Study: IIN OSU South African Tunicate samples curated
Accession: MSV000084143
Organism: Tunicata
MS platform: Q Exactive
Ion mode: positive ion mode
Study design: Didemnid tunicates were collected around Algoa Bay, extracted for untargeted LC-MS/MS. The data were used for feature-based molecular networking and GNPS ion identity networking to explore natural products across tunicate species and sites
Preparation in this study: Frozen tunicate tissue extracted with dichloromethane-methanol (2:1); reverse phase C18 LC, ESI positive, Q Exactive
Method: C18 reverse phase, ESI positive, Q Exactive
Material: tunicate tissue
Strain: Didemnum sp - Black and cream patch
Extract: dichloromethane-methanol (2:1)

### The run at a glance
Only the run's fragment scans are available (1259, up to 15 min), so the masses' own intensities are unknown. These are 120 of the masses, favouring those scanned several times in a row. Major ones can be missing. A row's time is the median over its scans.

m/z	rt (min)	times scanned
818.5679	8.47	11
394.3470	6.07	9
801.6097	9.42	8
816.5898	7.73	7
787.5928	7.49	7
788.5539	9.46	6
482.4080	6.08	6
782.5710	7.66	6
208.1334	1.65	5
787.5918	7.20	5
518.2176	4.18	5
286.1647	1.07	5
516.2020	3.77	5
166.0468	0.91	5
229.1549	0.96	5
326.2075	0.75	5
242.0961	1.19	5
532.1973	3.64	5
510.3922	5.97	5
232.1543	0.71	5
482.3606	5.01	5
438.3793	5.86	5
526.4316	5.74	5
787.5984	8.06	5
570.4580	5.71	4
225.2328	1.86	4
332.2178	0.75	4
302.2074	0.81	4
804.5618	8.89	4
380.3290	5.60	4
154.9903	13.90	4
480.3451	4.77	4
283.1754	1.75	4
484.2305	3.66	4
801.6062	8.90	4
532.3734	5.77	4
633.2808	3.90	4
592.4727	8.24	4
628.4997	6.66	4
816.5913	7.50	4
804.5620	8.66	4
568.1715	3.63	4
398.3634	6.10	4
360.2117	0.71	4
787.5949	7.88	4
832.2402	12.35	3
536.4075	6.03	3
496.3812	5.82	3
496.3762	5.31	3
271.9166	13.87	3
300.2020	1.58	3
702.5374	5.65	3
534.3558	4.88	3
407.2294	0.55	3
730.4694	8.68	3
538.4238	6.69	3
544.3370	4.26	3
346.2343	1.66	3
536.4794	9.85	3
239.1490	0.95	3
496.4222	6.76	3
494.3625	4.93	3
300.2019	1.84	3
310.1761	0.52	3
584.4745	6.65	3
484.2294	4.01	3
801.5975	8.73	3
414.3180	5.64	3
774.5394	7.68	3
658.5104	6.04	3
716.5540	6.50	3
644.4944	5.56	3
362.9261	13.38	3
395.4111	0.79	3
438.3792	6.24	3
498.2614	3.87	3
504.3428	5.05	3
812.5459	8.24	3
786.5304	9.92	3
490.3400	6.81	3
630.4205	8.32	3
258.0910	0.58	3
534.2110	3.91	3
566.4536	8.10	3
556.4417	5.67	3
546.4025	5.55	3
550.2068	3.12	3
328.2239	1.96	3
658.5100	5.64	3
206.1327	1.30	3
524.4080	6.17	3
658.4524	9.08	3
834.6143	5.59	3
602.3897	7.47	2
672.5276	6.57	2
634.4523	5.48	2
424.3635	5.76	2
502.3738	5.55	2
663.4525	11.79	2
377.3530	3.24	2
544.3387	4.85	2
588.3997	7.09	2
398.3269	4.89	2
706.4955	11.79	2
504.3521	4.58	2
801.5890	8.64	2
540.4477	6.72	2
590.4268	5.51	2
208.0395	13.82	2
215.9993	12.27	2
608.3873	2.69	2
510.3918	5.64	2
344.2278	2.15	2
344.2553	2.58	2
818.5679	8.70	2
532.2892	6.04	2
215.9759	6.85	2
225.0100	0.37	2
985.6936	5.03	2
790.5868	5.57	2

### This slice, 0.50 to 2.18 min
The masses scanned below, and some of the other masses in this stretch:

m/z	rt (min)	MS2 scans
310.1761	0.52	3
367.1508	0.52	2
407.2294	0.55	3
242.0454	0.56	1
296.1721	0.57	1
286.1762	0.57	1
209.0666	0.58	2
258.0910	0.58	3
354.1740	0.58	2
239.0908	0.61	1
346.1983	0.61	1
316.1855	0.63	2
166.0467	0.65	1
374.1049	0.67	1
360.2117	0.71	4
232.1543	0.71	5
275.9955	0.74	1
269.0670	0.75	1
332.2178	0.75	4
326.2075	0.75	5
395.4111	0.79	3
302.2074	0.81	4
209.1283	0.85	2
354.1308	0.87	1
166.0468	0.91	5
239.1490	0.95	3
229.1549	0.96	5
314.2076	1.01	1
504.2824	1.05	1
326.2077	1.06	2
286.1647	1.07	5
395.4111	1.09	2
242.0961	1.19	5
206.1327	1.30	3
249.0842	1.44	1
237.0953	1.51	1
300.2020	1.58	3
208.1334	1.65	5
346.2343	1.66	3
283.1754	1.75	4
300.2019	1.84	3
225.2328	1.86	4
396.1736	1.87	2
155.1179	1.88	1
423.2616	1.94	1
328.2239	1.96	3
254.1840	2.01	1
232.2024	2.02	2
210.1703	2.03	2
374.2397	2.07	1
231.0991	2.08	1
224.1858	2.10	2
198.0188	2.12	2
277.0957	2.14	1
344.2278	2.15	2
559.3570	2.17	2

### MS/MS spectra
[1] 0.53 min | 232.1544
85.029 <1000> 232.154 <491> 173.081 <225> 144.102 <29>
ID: Composition C11H22NO4+; not identified further. Estimated probability 1.00.
Peaks: 85.029 C4H5O2+ loss of C7H17NO2; 173.081 C8H13O4+ loss of C3H9N; 232.154 C11H22NO4+ (precursor)

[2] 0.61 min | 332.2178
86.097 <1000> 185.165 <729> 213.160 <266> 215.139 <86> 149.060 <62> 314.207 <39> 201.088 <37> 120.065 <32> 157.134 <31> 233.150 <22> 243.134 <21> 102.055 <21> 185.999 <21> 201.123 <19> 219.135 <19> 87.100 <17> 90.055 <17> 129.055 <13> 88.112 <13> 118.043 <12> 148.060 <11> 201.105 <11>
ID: Tentatively Leu-Val-Thr, CC(C)CC(N)C(=O)NC(C(=O)NC(C(=O)O)C(C)O)C(C)C or a related isomer (C15H29N3O5, [M+H]+). Estimated probability 0.50. Likely class: Polypeptides.
Peaks: 86.097 C5H12N+; 149.060 C9H9O2+; 185.165 C10H21N2O+ loss of C5H9NO4; 213.160 C11H21N2O2+ loss of C4H9NO3; 215.139 C10H19N2O3+ loss of C5H11NO2
Chance of each structure for C15H29N3O5 [M+H]+: Leu-Val-Thr, CC(C)CC(N)C(=O)NC(C(=O)NC(C(=O)O)C(C)O)C(C)C, p=0.09; Val-Leu-Thr, CC(C)CC(NC(=O)C(N)C(C)C)C(=O)NC(C(=O)O)C(C)O, p=0.05; Ile-Val-Thr, CCC(C)C(N)C(=O)NC(C(=O)NC(C(=O)O)C(C)O)C(C)C, p=0.04; other, p=0.82

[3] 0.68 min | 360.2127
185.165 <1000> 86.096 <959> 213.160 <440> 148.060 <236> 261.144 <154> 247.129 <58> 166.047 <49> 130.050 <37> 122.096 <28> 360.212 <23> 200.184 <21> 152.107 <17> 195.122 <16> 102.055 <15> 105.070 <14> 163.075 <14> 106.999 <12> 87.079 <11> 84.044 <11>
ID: Likely formula C16H29N3O6 ([M+H]+, ion C16H30N3O6+). Estimated probability 1.00. Likely class: Polypeptides.
Peaks: 86.096 C5H12N+; 148.060 C5H10NO4+; 185.165 C10H21N2O+ loss of C6H9NO5; 213.160 C11H21N2O2+ loss of C5H9NO4; 247.129 C10H19N2O5+ loss of C6H11NO; 261.144 C11H21N2O5+ loss of C5H9NO; 360.212 C16H30N3O6+ (precursor)
Chance of each structure for C16H29N3O6 [M+H]+: Leu-Val-Glu, CC(C)CC(N)C(=O)NC(C(=O)NC(CCC(=O)O)C(=O)O)C(C)C, p=0.18; Ile-Val-Glu, CCC(C)C(N)C(=O)NC(C(=O)NC(CCC(=O)O)C(=O)O)C(C)C, p=0.09; Val-Leu-Glu, CC(C)CC(NC(=O)C(N)C(C)C)C(=O)NC(CCC(=O)O)C(=O)O, p=0.04; other, p=0.69

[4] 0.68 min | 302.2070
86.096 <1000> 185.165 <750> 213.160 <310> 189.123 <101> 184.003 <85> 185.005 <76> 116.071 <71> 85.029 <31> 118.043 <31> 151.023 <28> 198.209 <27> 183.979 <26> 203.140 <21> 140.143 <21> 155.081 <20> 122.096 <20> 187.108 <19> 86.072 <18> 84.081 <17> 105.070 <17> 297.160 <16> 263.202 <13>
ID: Likely formula C14H27N3O4 ([M+H]+, ion C14H28N3O4+). Estimated probability 0.96. Likely class: Polypeptides.
Peaks: 86.096 C5H12N+; 116.071 C5H10NO2+ loss of C9H18N2O2; 185.165 C10H21N2O+ loss of C4H7NO3; 189.123 C8H17N2O3+ loss of C6H11NO; 213.160 C11H21N2O2+ loss of C3H7NO2

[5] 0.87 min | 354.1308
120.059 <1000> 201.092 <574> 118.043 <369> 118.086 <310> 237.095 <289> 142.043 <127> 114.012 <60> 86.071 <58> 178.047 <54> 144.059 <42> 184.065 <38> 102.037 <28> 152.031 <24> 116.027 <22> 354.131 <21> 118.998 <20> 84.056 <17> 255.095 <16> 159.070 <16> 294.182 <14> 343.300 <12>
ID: Fragments with one fitting formula: 118.086 C5H12NO2+, 86.071 C3H8N3+. Ranked ion formulas (unconfirmed): C16H24N3O2S2+ 0.15.

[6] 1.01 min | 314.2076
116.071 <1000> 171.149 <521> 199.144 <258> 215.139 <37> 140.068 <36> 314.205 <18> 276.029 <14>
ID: Tentatively Val-Val-Pro, CC(C)C(N)C(=O)NC(C(=O)N1CCCC1C(=O)O)C(C)C or a related isomer (C15H27N3O4, [M+H]+). Estimated probability 0.68. Likely class: Carboxylic acids and derivatives.
Peaks: 116.071 C5H10NO2+ loss of C10H18N2O2; 171.149 C9H19N2O+ loss of C6H9NO3; 199.144 C10H19N2O2+ loss of C5H9NO2; 314.205 C15H28N3O4+ (precursor)

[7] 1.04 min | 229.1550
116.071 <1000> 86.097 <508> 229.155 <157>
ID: Likely formula C11H20N2O3 ([M+H]+, ion C11H21N2O3+). Estimated probability 0.99. Likely class: Carboxylic acids and derivatives.
Peaks: 86.097 C5H12N+ loss of C6H9NO3; 116.071 C5H10NO2+ loss of C6H11NO; 229.155 C11H21N2O3+ (precursor)
Chance of each structure for C11H20N2O3 [M+H]+: H-Ile-Pro-OH, CCC(C)C(N)C(=O)N1CCCC1C(=O)O, p=0.29; Leucylproline, CC(C)CC(N)C(=O)N1CCCC1C(=O)O, p=0.17; other, p=0.54

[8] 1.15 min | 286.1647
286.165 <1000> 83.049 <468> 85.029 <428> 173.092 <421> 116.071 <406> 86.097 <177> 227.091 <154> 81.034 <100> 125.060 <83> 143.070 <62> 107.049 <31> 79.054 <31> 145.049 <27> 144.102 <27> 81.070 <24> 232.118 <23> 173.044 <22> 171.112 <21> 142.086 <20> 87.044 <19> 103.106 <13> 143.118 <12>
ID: Fragments are those of a acylcarnitine. Mass fits CAR 7:2;O, C14H23NO5, as [M+H]+. Only the carbons, unsaturation and extra oxygens of the chain are known.
Peaks: 79.054 C6H7+; 81.034 C5H5O+; 81.070 C6H9+; 83.049 C5H7O+; 85.029 C4H5O2+; 86.097 C5H12N+; 87.044 C4H7O2+ loss of C10H17NO3; 107.049 C7H7O+ loss of C7H17NO4; 116.071 C5H10NO2+ loss of C9H14O3; 125.060 C7H9O2+ loss of C7H15NO3; 142.086 C7H12NO2+ loss of C7H12O3; 143.070 C7H11O3+ loss of C7H13NO2; 144.102 C7H14NO2+ loss of C7H10O3; 145.049 C6H9O4+ loss of C8H15NO; 173.044 C7H9O5+ loss of C7H15N; 227.091 C11H15O5+ loss of C3H9N; 232.118 C10H18NO5+ loss of C4H6; 286.165 C14H24NO5+ (precursor)

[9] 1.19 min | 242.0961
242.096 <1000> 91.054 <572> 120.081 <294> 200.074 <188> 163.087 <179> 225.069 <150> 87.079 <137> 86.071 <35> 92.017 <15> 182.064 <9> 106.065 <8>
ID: Likely formula C10H15N3O2S ([M+H]+, ion C10H16N3O2S+). Estimated probability 0.97. Likely class: Benzene and substituted derivatives.
Peaks: 86.071 C3H8N3+ loss of C7H8O2S; 91.054 C7H7+ loss of C3H9N3O2S; 120.081 C8H10N+ loss of C2H6N2O2S; 163.087 C9H11N2O+ loss of CH5NOS; 200.074 C9H14NO2S+ loss of CH2N2; 225.069 C10H13N2O2S+ loss of NH3; 242.096 C10H16N3O2S+ (precursor)
Chance of each structure for C10H15N3O2S [M+H]+: 2-(2-benzylsulfonylethyl)guanidine, NC(N)=NCCS(=O)(=O)Cc1ccccc1, p=0.47; other, p=0.53

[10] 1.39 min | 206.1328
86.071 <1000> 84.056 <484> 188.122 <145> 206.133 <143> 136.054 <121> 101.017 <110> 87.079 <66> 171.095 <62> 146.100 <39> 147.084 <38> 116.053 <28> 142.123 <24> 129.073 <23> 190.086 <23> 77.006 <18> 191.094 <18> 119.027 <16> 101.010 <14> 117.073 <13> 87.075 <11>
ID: Mass differences fit H2O to 188.122. Ranked ion formulas (unconfirmed): C8H20N3OS+ 0.62. If right, neutral C8H19N3OS, [M+H]+. Assuming C8H20N3OS+: fragment formulas: 188.122 C8H18N3S+, 171.095 C8H15N2S+, 136.054 C3H10N3OS+, 101.017 C3H5N2S+, 86.071 C3H8N3+, 84.056 C3H6N3+.

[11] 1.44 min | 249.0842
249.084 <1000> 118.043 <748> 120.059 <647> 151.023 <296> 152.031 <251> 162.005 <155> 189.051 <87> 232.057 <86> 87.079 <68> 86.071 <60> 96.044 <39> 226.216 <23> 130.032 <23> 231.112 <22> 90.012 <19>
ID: Mass differences fit NH3 to 232.057. Ranked ion formulas (unconfirmed): C8H17N4OS2+ 0.52. If right, neutral C8H16N4OS2, [M+H]+. Assuming C8H17N4OS2+: assigned product ions: 232.057 C8H14N3OS2+, 189.051 C7H13N2S2+, 162.005 C5H8NOS2+, 152.031 C3H10N3S2+, 120.059 C3H10N3S+, 118.043 C3H8N3S+, 96.044 C5H6NO+, 86.071 C3H8N3+.

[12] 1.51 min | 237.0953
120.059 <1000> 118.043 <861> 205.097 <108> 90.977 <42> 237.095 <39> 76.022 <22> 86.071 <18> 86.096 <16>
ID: [M+H]+ of C6H16N6S2; probably guanidinoethyl disulfide, NC(N)=NCCSSCCN=C(N)N or a near isomer. Estimated probability 0.71. Likely class: Organonitrogen compounds.
Peaks: 118.043 C3H8N3S+ loss of C3H9N3S; 120.059 C3H10N3S+ loss of C3H7N3S; 237.095 C6H17N6S2+ (precursor)
Chance of each structure for C6H16N6S2 [M+H]+: guanidinoethyl disulfide, NC(N)=NCCSSCCN=C(N)N, p=0.26; other, p=0.74

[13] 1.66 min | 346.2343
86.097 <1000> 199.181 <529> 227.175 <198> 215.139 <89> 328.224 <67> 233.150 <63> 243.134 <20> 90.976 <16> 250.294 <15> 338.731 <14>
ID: Likely formula C16H31N3O5 ([M+H]+, ion C16H32N3O5+). Estimated probability 1.00. Likely class: Polypeptides.
Peaks: 86.097 C5H12N+; 199.181 C11H23N2O+ loss of C5H9NO4; 215.139 C10H19N2O3+ loss of C6H13NO2; 227.175 C12H23N2O2+ loss of C4H9NO3; 233.150 C10H21N2O4+ loss of C6H11NO; 328.224 C16H30N3O4+ loss of H2O

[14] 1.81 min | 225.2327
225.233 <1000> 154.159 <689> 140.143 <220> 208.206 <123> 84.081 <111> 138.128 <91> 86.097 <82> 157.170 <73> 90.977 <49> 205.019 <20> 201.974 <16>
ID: Likely formula C14H28N2 ([M+H]+, ion C14H29N2+). Estimated probability 0.96.
Peaks: 84.081 C5H10N+ loss of C9H19N; 86.097 C5H12N+ loss of C9H17N; 138.128 C9H16N+ loss of C5H13N; 140.143 C9H18N+ loss of C5H11N; 154.159 C10H20N+ loss of C4H9N; 157.170 C9H21N2+ loss of C5H8; 208.206 C14H26N+ loss of NH3; 225.233 C14H29N2+ (precursor)

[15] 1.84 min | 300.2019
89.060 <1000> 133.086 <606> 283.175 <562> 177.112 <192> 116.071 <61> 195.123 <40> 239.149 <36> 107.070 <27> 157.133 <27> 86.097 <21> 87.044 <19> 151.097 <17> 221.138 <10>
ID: C12H26O7, seen as [M+NH4]+; assigned to Hexaethylene glycol, OCCOCCOCCOCCOCCOCCO. Estimated probability 0.95. Likely class: Organooxygen compounds.
Peaks: 89.060 C4H9O2+ (*CCOCCO); 133.086 C6H13O3+ (*CCOCCOCCO); 195.123 C8H19O5+ (*OCCOCCOCCOCCO); 283.175 C12H27O7+ loss of NH3
Chance of each structure for C12H26O7 [M+NH4]+: Hexaethylene glycol, OCCOCCOCCOCCOCCOCCO, p=0.95; other, p=0.05

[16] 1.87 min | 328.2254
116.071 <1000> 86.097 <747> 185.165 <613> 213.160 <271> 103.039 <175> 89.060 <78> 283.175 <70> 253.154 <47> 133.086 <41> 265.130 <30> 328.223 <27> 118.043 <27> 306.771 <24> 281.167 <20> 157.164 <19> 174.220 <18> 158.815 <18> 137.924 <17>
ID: Likely formula C16H29N3O4 ([M+H]+, ion C16H30N3O4+). Estimated probability 0.97. Likely class: Carboxylic acids and derivatives.
Peaks: 86.097 C5H12N+; 103.039 C4H7O3+; 116.071 C5H10NO2+; 185.165 C10H21N2O+ loss of C6H9NO3; 213.160 C11H21N2O2+ loss of C5H9NO2; 253.154 C13H21N2O3+ loss of C3H9NO; 328.223 C16H30N3O4+ (precursor)
Chance of each structure for C16H29N3O4 [M+H]+: Val-Leu-Pro, CC(C)CC(NC(=O)C(N)C(C)C)C(=O)N1CCCC1C(=O)O, p=0.29; Val-Ile-Pro, CCC(C)C(NC(=O)C(N)C(C)C)C(=O)N1CCCC1C(=O)O, p=0.14; Ile-Val-Pro, CCC(C)C(N)C(=O)NC(C(=O)N1CCCC1C(=O)O)C(C)C, p=0.06; Leu-Val-Pro, CC(C)CC(N)C(=O)NC(C(=O)N1CCCC1C(=O)O)C(C)C, p=0.05; other, p=0.46

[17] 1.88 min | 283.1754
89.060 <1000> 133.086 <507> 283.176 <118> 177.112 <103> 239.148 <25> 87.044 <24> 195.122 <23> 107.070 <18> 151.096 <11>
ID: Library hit: Hexaethylene glycol; C12H26O7; [M+H]+; OCCOCCOCCOCCOCCOCCO. Class: Organic oxygen compounds / Organooxygen compounds.
Peaks: 87.044 C4H7O2+; 89.060 C4H9O2+ (*CCOCCO); 133.086 C6H13O3+ (*CCOCCOCCO); 151.096 C6H15O4+ (*OCCOCCOCCO); 177.112 C8H17O4+ (*CCOCCOCCOCCO); 195.122 C8H19O5+ (*OCCOCCOCCOCCO); 239.148 C10H23O6+ loss of C2H4O; 283.176 C12H27O7+ (precursor)

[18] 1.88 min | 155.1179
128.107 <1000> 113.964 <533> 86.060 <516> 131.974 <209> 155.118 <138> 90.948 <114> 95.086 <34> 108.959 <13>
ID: Likely formula C8H14N2O ([M+H]+, ion C8H15N2O+). Estimated probability 0.90.
Peaks: 86.060 C4H8NO+ loss of C4H7N; 128.107 C7H14NO+ loss of HCN; 155.118 C8H15N2O+ (precursor)
Chance of each structure for C8H14N2O [M+H]+: 4-propan-2-ylmorpholine-3-carbonitrile, CC(C)N1CCOCC1C#N, p=0.14; 2-methyl-2-morpholin-4-ylpropanenitrile, CC(C)(C#N)N1CCOCC1, p=0.03; other, p=0.83

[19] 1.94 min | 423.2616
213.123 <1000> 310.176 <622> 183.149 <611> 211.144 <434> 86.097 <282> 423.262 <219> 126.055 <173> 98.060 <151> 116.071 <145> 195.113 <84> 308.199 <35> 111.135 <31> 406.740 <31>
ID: Likely formula C21H34N4O5 ([M+H]+, ion C21H35N4O5+). Estimated probability 1.00. Likely class: Polypeptides.
Peaks: 86.097 C5H12N+; 98.060 C5H8NO+; 116.071 C5H10NO2+; 126.055 C6H8NO2+; 183.149 C10H19N2O+; 195.113 C10H15N2O2+; 211.144 C11H19N2O2+; 213.123 C10H17N2O3+; 310.176 C15H24N3O4+ loss of C6H11NO; 423.262 C21H35N4O5+ (precursor)
Chance of each structure for C21H34N4O5 [M+H]+: CC(C)CC(N)C(=O)N1CCCC1C(=O)N1CCCC1C(=O)N1CCCC1C(=O)O (in silico), p=0.12; CCC(C)C(N)C(=O)N1CCCC1C(=O)N1CCCC1C(=O)N1CCCC1C(=O)O (in silico), p=0.09; other, p=0.79

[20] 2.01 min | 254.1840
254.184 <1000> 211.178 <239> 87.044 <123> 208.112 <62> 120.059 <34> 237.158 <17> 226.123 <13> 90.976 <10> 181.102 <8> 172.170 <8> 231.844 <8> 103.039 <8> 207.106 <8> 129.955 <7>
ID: Likely formula C11H25N3O2 ([M+Na]+, ion C11H25N3NaO2+). This ion alone may not settle the call. Estimated probability 0.72.
Peaks: 87.044 C4H7O2+ loss of C7H18N3Na; 211.178 C10H24N2NaO+ loss of HNCO; 237.158 C11H22N2NaO2+ loss of NH3; 254.184 C11H25N3NaO2+ (precursor)

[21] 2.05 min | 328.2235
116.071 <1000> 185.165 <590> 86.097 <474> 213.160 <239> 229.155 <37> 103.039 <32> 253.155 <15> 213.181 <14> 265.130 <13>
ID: Likely formula C16H29N3O4 ([M+H]+, ion C16H30N3O4+). Estimated probability 0.98. Likely class: Carboxylic acids and derivatives.
Peaks: 86.097 C5H12N+; 116.071 C5H10NO2+; 185.165 C10H21N2O+ loss of C6H9NO3; 213.160 C11H21N2O2+ loss of C5H9NO2
Chance of each structure for C16H29N3O4 [M+H]+: Ile-Val-Pro, CCC(C)C(N)C(=O)NC(C(=O)N1CCCC1C(=O)O)C(C)C, p=0.10; Val-Ile-Pro, CCC(C)C(NC(=O)C(N)C(C)C)C(=O)N1CCCC1C(=O)O, p=0.08; Leu-Val-Pro, CC(C)CC(N)C(=O)NC(C(=O)N1CCCC1C(=O)O)C(C)C, p=0.06; Val-Leu-Pro, CC(C)CC(NC(=O)C(N)C(C)C)C(=O)N1CCCC1C(=O)O, p=0.04; other, p=0.72

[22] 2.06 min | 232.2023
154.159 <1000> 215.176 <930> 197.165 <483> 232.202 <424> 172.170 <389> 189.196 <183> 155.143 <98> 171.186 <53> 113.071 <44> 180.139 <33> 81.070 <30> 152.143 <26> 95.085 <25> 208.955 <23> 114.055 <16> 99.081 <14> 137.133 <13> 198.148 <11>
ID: Comes out with scan 20, and together they fit one molecule, C11H25N3O2, as [M+Na]+ there and [M+H]+ here. The ion is then C11H26N3O2+.
Peaks: 113.071 C5H9N2O+; 154.159 C10H20N+ loss of CH6N2O2; 155.143 C10H19O+ loss of CH7N3O; 171.186 C10H23N2+ loss of CH3NO2; 172.170 C10H22NO+ loss of CH4N2O; 189.196 C10H25N2O+ loss of HNCO; 197.165 C11H21N2O+ loss of H2O + NH3; 215.176 C11H23N2O2+ loss of NH3; 232.202 C11H26N3O2+ (precursor)

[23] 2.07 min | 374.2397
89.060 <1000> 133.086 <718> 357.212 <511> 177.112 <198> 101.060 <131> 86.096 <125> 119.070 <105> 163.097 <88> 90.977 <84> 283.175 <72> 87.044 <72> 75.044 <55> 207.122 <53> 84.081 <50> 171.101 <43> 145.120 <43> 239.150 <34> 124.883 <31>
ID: Likely formula C15H32O9 ([M+NH4]+, ion C15H36NO9+). Estimated probability 0.95. Likely class: Glycerolipids.
Peaks: 75.044 C3H7O2+; 87.044 C4H7O2+; 89.060 C4H9O2+; 101.060 C5H9O2+; 119.070 C5H11O3+; 133.086 C6H13O3+; 163.097 C7H15O4+; 171.101 C9H15O3+; 177.112 C8H17O4+; 283.175 C12H27O7+ loss of C3H9NO2; 357.212 C15H33O9+ loss of NH3

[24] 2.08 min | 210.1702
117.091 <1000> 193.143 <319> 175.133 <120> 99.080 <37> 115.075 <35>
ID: Likely formula C9H20O4 ([M+NH4]+, ion C9H24NO4+). Estimated probability 0.99. Likely class: Organooxygen compounds.
Peaks: 117.091 C6H13O2+; 175.133 C9H19O3+ loss of H2O + NH3; 193.143 C9H21O4+ loss of NH3
Chance of each structure for C9H20O4 [M+NH4]+: 1-[2-(2-hydroxypropoxy)propoxy]propan-2-ol, CC(O)COCC(C)OCC(C)O, p=0.12; 3-[3-(3-hydroxypropoxy)propoxy]propan-1-ol, OCCCOCCCOCCCO, p=0.08; other, p=0.80

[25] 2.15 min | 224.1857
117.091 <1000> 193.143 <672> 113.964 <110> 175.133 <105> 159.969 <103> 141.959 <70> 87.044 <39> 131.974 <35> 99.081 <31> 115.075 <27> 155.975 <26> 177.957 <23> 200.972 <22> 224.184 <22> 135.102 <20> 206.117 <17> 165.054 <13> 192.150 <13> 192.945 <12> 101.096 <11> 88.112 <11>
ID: Likely formula C10H22O4 ([M+NH4]+, ion C10H26NO4+). Estimated probability 0.83. Likely class: Organooxygen compounds.
Peaks: 117.091 C6H13O2+; 175.133 C9H19O3+; 193.143 C9H21O4+ loss of CH5N; 224.184 C10H26NO4+ (precursor)

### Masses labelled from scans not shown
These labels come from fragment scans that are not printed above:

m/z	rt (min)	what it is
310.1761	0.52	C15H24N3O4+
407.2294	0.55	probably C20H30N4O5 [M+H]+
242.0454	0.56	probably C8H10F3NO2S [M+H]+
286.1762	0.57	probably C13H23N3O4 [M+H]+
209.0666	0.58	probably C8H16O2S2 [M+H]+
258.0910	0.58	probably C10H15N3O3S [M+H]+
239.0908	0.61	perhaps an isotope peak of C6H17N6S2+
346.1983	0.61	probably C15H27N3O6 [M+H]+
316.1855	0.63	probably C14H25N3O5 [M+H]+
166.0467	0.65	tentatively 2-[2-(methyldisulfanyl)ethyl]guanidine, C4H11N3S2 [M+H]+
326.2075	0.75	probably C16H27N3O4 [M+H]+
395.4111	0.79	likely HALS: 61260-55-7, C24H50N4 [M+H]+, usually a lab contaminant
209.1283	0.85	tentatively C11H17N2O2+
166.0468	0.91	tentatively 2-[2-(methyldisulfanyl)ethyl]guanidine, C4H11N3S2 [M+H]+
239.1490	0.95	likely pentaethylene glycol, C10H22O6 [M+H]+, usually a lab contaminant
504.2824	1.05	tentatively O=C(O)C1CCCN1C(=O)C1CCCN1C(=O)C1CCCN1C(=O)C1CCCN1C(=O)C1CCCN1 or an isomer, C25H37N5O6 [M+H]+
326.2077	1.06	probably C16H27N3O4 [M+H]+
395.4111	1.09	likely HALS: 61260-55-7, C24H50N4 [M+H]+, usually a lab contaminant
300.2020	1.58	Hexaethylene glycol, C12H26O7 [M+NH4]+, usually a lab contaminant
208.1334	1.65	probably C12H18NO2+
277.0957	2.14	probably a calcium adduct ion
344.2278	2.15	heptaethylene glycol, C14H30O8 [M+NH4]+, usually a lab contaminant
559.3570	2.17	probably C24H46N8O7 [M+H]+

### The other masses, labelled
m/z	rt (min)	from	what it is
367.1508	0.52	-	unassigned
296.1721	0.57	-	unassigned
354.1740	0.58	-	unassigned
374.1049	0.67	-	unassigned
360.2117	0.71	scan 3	probably C16H29N3O6 [M+H]+
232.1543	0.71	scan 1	C11H22NO4+
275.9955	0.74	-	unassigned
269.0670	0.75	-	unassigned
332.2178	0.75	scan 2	tentatively Leu-Val-Thr or an isomer, C15H29N3O5 [M+H]+
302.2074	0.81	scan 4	probably C14H27N3O4 [M+H]+
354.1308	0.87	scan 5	unassigned
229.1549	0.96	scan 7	probably C11H20N2O3 [M+H]+
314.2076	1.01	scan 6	tentatively Val-Val-Pro or an isomer, C15H27N3O4 [M+H]+
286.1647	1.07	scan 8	CAR 7:2;O, C14H23NO5 [M+H]+
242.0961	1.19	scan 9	probably C10H15N3O2S [M+H]+
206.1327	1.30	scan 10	unassigned
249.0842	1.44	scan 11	unassigned
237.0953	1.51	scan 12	likely guanidinoethyl disulfide or an isomer, C6H16N6S2 [M+H]+
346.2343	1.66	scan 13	probably C16H31N3O5 [M+H]+
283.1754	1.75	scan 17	putatively Hexaethylene glycol, C12H26O7 [M+H]+, usually a lab contaminant
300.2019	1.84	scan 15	Hexaethylene glycol, C12H26O7 [M+NH4]+, usually a lab contaminant
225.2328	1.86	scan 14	probably C14H28N2 [M+H]+
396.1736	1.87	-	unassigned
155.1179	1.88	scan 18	probably C8H14N2O [M+H]+
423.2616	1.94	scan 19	probably C21H34N4O5 [M+H]+
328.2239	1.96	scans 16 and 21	probably C16H29N3O4 [M+H]+
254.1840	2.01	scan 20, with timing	probably [M+Na]+ of the molecule that gives 232.2024 (C11H25N3O2)
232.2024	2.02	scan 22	probably C11H25N3O2 [M+H]+
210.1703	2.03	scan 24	probably C9H20O4 [M+NH4]+
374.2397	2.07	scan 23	probably C15H32O9 [M+NH4]+
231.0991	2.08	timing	probably [M+K]+ of the molecule that gives 210.1703 (C9H20O4)
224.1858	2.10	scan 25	probably C10H22O4 [M+NH4]+
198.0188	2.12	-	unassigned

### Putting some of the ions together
- At 2.02 min, 2 masses probably come from one molecule, C11H25N3O2: 232.2024 [M+H]+ and 254.1840 [M+Na]+.
- At 2.03 min, 2 masses probably come from one molecule, C9H20O4: 210.1703 [M+NH4]+ and 231.0991 [M+K]+.